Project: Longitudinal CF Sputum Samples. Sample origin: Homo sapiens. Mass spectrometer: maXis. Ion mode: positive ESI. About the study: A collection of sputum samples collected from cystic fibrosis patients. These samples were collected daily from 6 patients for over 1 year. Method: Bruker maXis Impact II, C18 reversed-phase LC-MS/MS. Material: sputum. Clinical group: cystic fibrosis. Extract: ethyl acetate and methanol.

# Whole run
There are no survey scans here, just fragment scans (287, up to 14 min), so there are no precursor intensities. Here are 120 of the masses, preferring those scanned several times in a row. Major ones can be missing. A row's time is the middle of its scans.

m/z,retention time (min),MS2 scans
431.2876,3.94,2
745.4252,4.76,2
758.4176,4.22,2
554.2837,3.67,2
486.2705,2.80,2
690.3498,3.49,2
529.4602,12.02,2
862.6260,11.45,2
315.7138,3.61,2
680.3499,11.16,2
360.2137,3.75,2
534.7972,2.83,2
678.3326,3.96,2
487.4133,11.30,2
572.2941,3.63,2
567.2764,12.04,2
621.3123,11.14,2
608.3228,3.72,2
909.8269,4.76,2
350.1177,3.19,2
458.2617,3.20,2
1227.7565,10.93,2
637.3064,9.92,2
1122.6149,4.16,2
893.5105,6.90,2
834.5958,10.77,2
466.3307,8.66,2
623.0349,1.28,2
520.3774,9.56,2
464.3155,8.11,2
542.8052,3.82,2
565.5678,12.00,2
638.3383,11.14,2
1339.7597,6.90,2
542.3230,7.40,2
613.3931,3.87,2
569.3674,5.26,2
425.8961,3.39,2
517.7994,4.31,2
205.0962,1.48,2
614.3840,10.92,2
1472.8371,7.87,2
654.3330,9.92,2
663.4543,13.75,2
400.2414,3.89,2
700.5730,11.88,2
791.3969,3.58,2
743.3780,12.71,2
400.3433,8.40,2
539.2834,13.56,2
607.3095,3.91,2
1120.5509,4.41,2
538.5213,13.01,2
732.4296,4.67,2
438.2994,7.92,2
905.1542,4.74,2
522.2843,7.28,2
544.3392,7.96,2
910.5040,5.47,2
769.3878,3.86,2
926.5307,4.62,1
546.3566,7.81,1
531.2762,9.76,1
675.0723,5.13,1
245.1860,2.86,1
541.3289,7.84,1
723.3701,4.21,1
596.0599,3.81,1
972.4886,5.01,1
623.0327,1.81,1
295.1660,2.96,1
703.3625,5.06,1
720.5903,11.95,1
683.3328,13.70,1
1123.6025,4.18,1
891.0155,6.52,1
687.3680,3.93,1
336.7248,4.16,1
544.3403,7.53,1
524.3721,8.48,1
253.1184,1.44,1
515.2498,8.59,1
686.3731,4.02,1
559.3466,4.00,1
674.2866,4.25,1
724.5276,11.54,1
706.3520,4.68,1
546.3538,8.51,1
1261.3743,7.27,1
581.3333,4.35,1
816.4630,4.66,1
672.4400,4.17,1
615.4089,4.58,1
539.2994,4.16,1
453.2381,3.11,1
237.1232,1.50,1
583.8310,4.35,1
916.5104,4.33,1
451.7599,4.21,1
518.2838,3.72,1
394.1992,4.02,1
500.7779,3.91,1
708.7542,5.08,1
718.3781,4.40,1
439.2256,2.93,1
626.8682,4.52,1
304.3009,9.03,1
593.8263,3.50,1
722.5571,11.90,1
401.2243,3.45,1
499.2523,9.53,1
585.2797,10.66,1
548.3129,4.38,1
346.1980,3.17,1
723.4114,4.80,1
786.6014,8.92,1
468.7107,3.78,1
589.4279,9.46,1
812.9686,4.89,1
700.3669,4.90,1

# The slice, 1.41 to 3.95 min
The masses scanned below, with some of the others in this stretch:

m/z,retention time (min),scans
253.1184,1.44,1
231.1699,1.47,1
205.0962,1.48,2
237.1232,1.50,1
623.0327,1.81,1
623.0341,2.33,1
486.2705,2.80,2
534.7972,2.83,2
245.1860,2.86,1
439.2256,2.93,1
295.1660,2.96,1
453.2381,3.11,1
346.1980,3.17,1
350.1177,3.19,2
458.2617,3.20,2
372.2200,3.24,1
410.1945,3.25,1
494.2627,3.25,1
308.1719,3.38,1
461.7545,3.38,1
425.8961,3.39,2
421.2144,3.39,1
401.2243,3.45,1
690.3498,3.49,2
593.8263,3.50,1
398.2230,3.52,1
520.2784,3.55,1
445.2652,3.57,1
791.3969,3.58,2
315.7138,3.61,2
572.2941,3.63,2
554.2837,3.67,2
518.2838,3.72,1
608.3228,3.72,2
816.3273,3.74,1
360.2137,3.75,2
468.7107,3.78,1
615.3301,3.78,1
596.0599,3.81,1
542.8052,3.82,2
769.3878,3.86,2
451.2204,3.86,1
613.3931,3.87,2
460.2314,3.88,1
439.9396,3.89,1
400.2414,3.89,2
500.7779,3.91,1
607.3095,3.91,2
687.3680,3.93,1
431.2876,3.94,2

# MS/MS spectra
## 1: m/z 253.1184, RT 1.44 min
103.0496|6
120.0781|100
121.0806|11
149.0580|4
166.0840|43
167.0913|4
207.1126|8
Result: Tentatively Ser-phe, NC(CO)C(=O)NC(Cc1ccccc1)C(=O)O or a related isomer (C12H16N2O4, [M+H]+). (p = 0.68). Class: Carboxylic acids and derivatives.
Peaks: 103.0496: C3H7N2O2+ loss of C9H10O2 | 207.1126: C11H15N2O2+ loss of CH2O2

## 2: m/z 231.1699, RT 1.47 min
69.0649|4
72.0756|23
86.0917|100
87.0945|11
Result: Tentative composition C11H23N2O3+. A better scan would help confirm this. Much of the strong signal is not assigned to this ion.

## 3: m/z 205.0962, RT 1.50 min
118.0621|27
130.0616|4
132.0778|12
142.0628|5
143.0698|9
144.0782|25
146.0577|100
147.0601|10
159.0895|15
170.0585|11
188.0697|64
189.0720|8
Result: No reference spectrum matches. Formula: undetermined. Losses from the precursor: NH3 to 188.0697, H2O + NH3 to 170.0585, CH2O2 to 159.0895.

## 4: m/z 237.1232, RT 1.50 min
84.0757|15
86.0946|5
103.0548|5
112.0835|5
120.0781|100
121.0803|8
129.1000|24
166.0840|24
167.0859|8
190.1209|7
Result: Tentatively Ala-phe, CC(N)C(=O)NC(Cc1ccccc1)C(=O)O or a related isomer (C12H16N2O3, [M+H]+). (p = 0.53).
Chance of each structure for C12H16N2O3 [M+H]+: Ala-phe, CC(N)C(=O)NC(Cc1ccccc1)C(=O)O 26% | beta-Ala-Phe, NCCC(=O)NC(Cc1ccccc1)C(=O)O 4% | other 70%
Peaks: 103.0548: C8H7+ loss of C4H10N2O3

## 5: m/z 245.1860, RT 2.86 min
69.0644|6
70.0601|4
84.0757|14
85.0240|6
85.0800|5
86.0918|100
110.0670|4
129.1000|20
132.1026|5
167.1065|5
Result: Ion formula C12H25N2O3+; adduct and structure open. A better scan would help confirm this. Much of the strong signal is not assigned to this ion.

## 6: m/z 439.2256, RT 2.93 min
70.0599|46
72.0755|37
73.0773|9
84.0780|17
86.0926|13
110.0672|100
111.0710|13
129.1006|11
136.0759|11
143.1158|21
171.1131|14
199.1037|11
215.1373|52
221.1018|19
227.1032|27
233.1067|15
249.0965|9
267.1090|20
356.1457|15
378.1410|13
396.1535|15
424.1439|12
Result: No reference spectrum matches. Formula: undetermined. Small ions: 136.0759 C8H10NO+.

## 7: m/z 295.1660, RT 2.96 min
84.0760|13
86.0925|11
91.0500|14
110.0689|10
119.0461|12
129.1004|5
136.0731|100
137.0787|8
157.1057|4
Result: C15H23N2O4+; most likely C15H22N2O4 as [M+H]+. No structure assigned. (p = 0.79). Class: Carboxylic acids and derivatives. A better scan would help confirm this.
Peaks: 91.0500: C2H7N2O2+

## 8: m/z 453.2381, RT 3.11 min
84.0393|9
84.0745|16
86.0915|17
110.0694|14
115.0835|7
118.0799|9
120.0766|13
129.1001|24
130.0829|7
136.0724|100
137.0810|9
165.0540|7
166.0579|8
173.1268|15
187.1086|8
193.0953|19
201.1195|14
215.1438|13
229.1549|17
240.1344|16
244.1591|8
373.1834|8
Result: Tentatively CC(C)CC(NC(=O)C(N)CO)C(=O)NC(Cc1ccc(O)cc1)C(=O)NC(C)C(=O)O or a related isomer (C21H32N4O7, [M+H]+). A better scan would help confirm this. (p = 0.50).
Chance of each structure for C21H32N4O7 [M+H]+: CC(C)CC(NC(=O)C(N)CO)C(=O)NC(Cc1ccc(O)cc1)C(=O)NC(C)C(=O)O 12% | CCC(C)C(NC(=O)C(N)CO)C(=O)NC(Cc1ccc(O)cc1)C(=O)NC(C)C(=O)O (in silico) 3% | other 85%
Peaks: 120.0766: C3H10N3O2+ | 165.0540: C9H9O3+ | 229.1549: C11H21N2O3+ | 240.1344: C11H18N3O3+

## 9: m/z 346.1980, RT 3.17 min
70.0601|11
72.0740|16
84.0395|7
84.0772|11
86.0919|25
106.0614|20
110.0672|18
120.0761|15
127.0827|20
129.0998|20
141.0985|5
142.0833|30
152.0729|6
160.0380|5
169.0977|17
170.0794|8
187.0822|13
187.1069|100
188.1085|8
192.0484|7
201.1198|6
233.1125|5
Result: Ion formula C15H28N3O6+; adduct and structure open. A better scan would help confirm this.

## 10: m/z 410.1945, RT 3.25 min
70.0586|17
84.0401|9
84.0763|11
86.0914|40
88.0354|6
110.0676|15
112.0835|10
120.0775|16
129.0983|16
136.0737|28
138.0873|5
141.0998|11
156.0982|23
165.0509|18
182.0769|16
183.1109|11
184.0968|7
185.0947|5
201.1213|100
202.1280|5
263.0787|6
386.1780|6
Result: Ion formula C19H28N3O7+; adduct and structure open. A better scan would help confirm this. Much of the strong signal is not assigned to this ion.

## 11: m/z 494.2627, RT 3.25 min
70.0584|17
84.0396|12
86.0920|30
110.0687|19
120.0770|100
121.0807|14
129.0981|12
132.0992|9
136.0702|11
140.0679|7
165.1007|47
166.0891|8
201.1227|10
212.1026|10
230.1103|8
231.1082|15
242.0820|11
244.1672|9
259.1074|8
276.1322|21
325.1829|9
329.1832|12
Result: Tentative composition C23H36N5O7+. (p = 0.79).
Peaks: 120.0770: C3H10N3O2+ | 165.1007: C7H11N5+• | 201.1227: C9H17N2O3+ | 212.1026: C9H14N3O3+ | 231.1082: C8H15N4O4+ | 242.0820: C17H10N2+• | 259.1074: C14H15N2O3+ | 276.1322: C14H18N3O3+

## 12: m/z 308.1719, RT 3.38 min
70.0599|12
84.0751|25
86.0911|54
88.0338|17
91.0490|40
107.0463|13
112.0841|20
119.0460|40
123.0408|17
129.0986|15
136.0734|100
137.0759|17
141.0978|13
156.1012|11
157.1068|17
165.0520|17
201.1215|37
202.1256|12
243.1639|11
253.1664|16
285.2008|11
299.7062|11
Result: Tentative composition C14H22N5O3+. The call may need more than this one scan.

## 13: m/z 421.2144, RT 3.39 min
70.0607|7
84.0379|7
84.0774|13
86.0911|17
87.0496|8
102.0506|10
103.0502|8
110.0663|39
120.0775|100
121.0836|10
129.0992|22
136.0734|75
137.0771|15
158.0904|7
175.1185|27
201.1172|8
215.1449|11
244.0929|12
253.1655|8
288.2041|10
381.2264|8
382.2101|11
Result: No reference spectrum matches. Formula: undetermined. Small ions: 103.0502 C3H7N2O2+.

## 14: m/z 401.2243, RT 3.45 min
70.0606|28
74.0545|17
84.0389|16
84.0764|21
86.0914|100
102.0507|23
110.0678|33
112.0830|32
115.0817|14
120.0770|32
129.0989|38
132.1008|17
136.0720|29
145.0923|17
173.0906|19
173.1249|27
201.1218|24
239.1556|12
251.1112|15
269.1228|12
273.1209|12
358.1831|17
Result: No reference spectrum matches. Formula: undetermined.

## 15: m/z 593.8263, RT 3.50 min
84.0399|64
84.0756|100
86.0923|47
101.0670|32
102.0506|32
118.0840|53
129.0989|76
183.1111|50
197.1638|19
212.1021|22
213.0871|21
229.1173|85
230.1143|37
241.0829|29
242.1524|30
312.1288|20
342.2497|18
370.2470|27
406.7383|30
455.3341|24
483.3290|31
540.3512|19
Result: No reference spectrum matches. Formula: undetermined.

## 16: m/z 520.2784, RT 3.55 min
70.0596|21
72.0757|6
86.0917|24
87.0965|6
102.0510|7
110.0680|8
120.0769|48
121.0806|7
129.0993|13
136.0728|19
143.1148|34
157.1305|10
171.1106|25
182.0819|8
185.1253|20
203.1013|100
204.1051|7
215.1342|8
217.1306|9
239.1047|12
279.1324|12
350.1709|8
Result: Tentative composition C25H38N5O7+. (p = 0.71).
Peaks: 120.0769: C3H10N3O2+ | 203.1013: C8H15N2O4+ | 239.1047: C14H13N3O+• | 279.1324: C14H19N2O4+ | 350.1709: C17H24N3O5+ loss of C8H14N2O2

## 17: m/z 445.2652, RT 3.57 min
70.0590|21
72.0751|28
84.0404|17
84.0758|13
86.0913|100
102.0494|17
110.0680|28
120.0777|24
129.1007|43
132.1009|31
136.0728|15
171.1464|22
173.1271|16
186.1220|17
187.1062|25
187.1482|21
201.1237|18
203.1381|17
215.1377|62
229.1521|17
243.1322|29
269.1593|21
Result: Tentative composition C20H37N4O7+. A better scan would help confirm this.

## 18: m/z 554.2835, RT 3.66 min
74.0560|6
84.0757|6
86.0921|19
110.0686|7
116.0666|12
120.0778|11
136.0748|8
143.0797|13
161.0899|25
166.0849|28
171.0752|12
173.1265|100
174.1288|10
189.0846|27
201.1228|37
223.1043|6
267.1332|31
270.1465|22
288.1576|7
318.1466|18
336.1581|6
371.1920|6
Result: C25H40N5O9+; most likely C25H39N5O9 as [M+H]+. No structure assigned. (p = 0.88).
Chance of each structure for C25H39N5O9 [M+H]+: CC(C)CC(NC(=O)C(N)CO)C(=O)NC(CO)C(=O)NC(C(=O)NC(Cc1ccccc1)C(=O)O)C(C)O (in silico) 7% | CCC(C)C(NC(=O)C(N)CO)C(=O)NC(CO)C(=O)NC(C(=O)NC(Cc1ccccc1)C(=O)O)C(C)O (in silico) 4% | other 89%
Peaks: 136.0748: C8H10NO+ | 171.0752: C7H11N2O3+ | 201.1228: C9H17N2O3+ | 267.1332: C13H19N2O4+ | 318.1466: C18H22O5+• | 371.1920: C16H27N4O6+ loss of C9H13NO3

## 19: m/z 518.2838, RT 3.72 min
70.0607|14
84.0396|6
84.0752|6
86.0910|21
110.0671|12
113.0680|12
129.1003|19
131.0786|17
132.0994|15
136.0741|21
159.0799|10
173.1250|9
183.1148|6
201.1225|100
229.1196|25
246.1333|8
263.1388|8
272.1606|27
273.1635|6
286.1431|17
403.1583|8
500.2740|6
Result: C22H40N5O9+; most likely C22H39N5O9 as [M+H]+. No structure assigned. (p = 0.85).
Peaks: 136.0741: C6H8N4+• | 159.0799: C11H11O+ | 201.1225: C9H17N2O3+ | 229.1196: C13H15N3O+• | 263.1388: C14H19N2O3+ | 272.1606: C12H22N3O4+

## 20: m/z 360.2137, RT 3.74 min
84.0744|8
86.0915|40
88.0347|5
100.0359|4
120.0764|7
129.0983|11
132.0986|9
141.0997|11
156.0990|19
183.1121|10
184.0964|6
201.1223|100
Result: C16H30N3O6+; most likely C16H29N3O6 as [M+H]+. No structure assigned. A better scan would help confirm this. (p = 0.71).
Chance of each structure for C16H29N3O6 [M+H]+: Asp-Ile-Leu, CCC(C)C(NC(=O)C(N)CC(=O)O)C(=O)NC(CC(C)C)C(=O)O 11% | Asp-Ile-Ile, CCC(C)C(NC(=O)C(NC(=O)C(N)CC(=O)O)C(C)CC)C(=O)O 8% | Asp-Leu-Leu, CC(C)CC(NC(=O)C(CC(C)C)NC(=O)C(N)CC(=O)O)C(=O)O 7% | Leu-Asp-Leu, CC(C)CC(N)C(=O)NC(CC(=O)O)C(=O)NC(CC(C)C)C(=O)O 5% | Asp-Leu-Ile, CCC(C)C(NC(=O)C(CC(C)C)NC(=O)C(N)CC(=O)O)C(=O)O 3% | other 66%
Peaks: 120.0764: C3H10N3O2+ | 183.1121: C9H15N2O2+ loss of C7H15NO4 | 184.0964: C9H14NO3+ loss of C7H16N2O3 | 201.1223: C9H17N2O3+ loss of C7H13NO3

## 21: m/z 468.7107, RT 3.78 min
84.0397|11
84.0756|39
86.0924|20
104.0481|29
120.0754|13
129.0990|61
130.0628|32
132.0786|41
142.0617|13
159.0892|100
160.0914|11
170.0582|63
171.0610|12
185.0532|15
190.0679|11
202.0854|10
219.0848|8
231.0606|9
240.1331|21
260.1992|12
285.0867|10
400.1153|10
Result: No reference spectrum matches. Formula: undetermined.

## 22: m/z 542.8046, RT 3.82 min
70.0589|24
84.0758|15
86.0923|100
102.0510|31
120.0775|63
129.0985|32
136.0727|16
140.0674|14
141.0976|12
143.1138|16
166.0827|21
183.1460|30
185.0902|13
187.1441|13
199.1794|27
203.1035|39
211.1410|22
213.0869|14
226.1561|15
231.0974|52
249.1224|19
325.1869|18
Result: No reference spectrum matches. Formula: undetermined.

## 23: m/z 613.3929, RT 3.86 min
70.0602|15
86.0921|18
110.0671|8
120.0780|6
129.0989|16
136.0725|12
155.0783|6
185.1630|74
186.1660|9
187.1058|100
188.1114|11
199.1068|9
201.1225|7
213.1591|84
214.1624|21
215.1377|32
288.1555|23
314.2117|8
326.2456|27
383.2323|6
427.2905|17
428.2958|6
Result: C29H53N6O8+; most likely C29H52N6O8 as [M+H]+. No structure assigned. (p = 0.87). Class: Polypeptides.
Peaks: 199.1068: C9H15N2O3+ | 201.1225: C9H17N2O3+ | 213.1591: C11H21N2O2+ | 215.1377: C10H19N2O3+ | 288.1555: C12H22N3O5+ | 314.2117: C20H28NO2+ | 427.2905: C21H39N4O5+ loss of C8H14N2O3

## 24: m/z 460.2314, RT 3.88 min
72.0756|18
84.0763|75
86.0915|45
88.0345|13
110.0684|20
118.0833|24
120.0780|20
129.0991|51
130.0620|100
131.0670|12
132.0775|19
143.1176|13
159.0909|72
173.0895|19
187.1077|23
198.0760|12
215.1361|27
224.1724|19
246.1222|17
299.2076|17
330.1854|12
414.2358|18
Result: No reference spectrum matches. Formula: undetermined. Small ions: 159.0909 C10H11N2+, 143.1176 C7H15N2O+. Commonly read as 159.0909 (tryptophan immonium), though other structures fit.

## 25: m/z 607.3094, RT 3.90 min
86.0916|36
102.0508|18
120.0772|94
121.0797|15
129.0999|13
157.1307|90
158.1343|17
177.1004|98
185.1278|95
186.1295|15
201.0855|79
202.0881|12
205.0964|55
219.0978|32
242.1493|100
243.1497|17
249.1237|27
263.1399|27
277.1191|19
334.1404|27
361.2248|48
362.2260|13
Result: C28H43N6O9+; most likely C28H42N6O9 as [M+H]+. No structure assigned. (p = 0.81).
Chance of each structure for C28H42N6O9 [M+H]+: CC(C)CC(NC(=O)C(C)N)C(=O)NCC(=O)NC(Cc1ccccc1)C(=O)NC(CCC(=O)O)C(=O)NC(C)C(=O)O (in silico) 11% | other 89%
Peaks: 120.0772: C3H10N3O2+ | 177.1004: C8H11N5+• | 185.1278: C9H17N2O2+ | 205.0964: C11H13N2O2+ | 242.1493: C11H20N3O3+ | 249.1237: C13H17N2O3+ | 263.1399: C17H17N3+•

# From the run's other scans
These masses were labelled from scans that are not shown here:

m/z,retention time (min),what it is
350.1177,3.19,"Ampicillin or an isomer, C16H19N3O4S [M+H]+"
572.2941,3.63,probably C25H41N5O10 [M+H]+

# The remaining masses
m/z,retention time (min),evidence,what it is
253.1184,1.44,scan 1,"tentatively Ser-phe or an isomer, C12H16N2O4 [M+H]+"
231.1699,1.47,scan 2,tentatively C11H23N2O3+ (the spectrum may be mixed)
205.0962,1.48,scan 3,unknown
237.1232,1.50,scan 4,"tentatively Ala-phe or an isomer, C12H16N2O3 [M+H]+"
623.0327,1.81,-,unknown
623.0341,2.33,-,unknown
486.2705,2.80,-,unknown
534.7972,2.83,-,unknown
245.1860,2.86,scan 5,probably C12H25N2O3+ (the spectrum may be mixed)
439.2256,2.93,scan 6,unknown
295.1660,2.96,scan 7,probably C15H22N2O4 [M+H]+
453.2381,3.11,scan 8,"tentatively CC(C)CC(NC(=O)C(N)CO)C(=O)NC(Cc1ccc(O)cc1)C(=O)NC(C)C(=O)O or an isomer, C21H32N4O7 [M+H]+"
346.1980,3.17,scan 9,probably C15H28N3O6+
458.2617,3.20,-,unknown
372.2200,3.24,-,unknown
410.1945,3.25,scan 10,probably C19H28N3O7+ (the spectrum may be mixed)
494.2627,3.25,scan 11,tentatively C23H36N5O7+
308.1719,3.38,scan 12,tentatively C14H22N5O3+
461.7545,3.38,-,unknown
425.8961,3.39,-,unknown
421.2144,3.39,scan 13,unknown
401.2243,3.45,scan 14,unknown
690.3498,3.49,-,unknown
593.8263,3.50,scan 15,unknown
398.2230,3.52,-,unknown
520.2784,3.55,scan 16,tentatively C25H38N5O7+
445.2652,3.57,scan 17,tentatively C20H37N4O7+
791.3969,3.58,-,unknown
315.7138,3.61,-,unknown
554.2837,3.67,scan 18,probably C25H39N5O9 [M+H]+
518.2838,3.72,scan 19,probably C22H39N5O9 [M+H]+
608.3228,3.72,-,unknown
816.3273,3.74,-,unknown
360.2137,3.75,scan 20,probably C16H29N3O6 [M+H]+
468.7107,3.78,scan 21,unknown
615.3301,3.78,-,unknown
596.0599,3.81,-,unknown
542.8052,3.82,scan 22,unknown
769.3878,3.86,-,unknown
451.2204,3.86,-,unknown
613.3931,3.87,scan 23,probably C29H52N6O8 [M+H]+
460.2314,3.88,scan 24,unknown
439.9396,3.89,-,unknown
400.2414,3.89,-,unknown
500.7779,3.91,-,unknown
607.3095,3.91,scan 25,probably C28H42N6O9 [M+H]+
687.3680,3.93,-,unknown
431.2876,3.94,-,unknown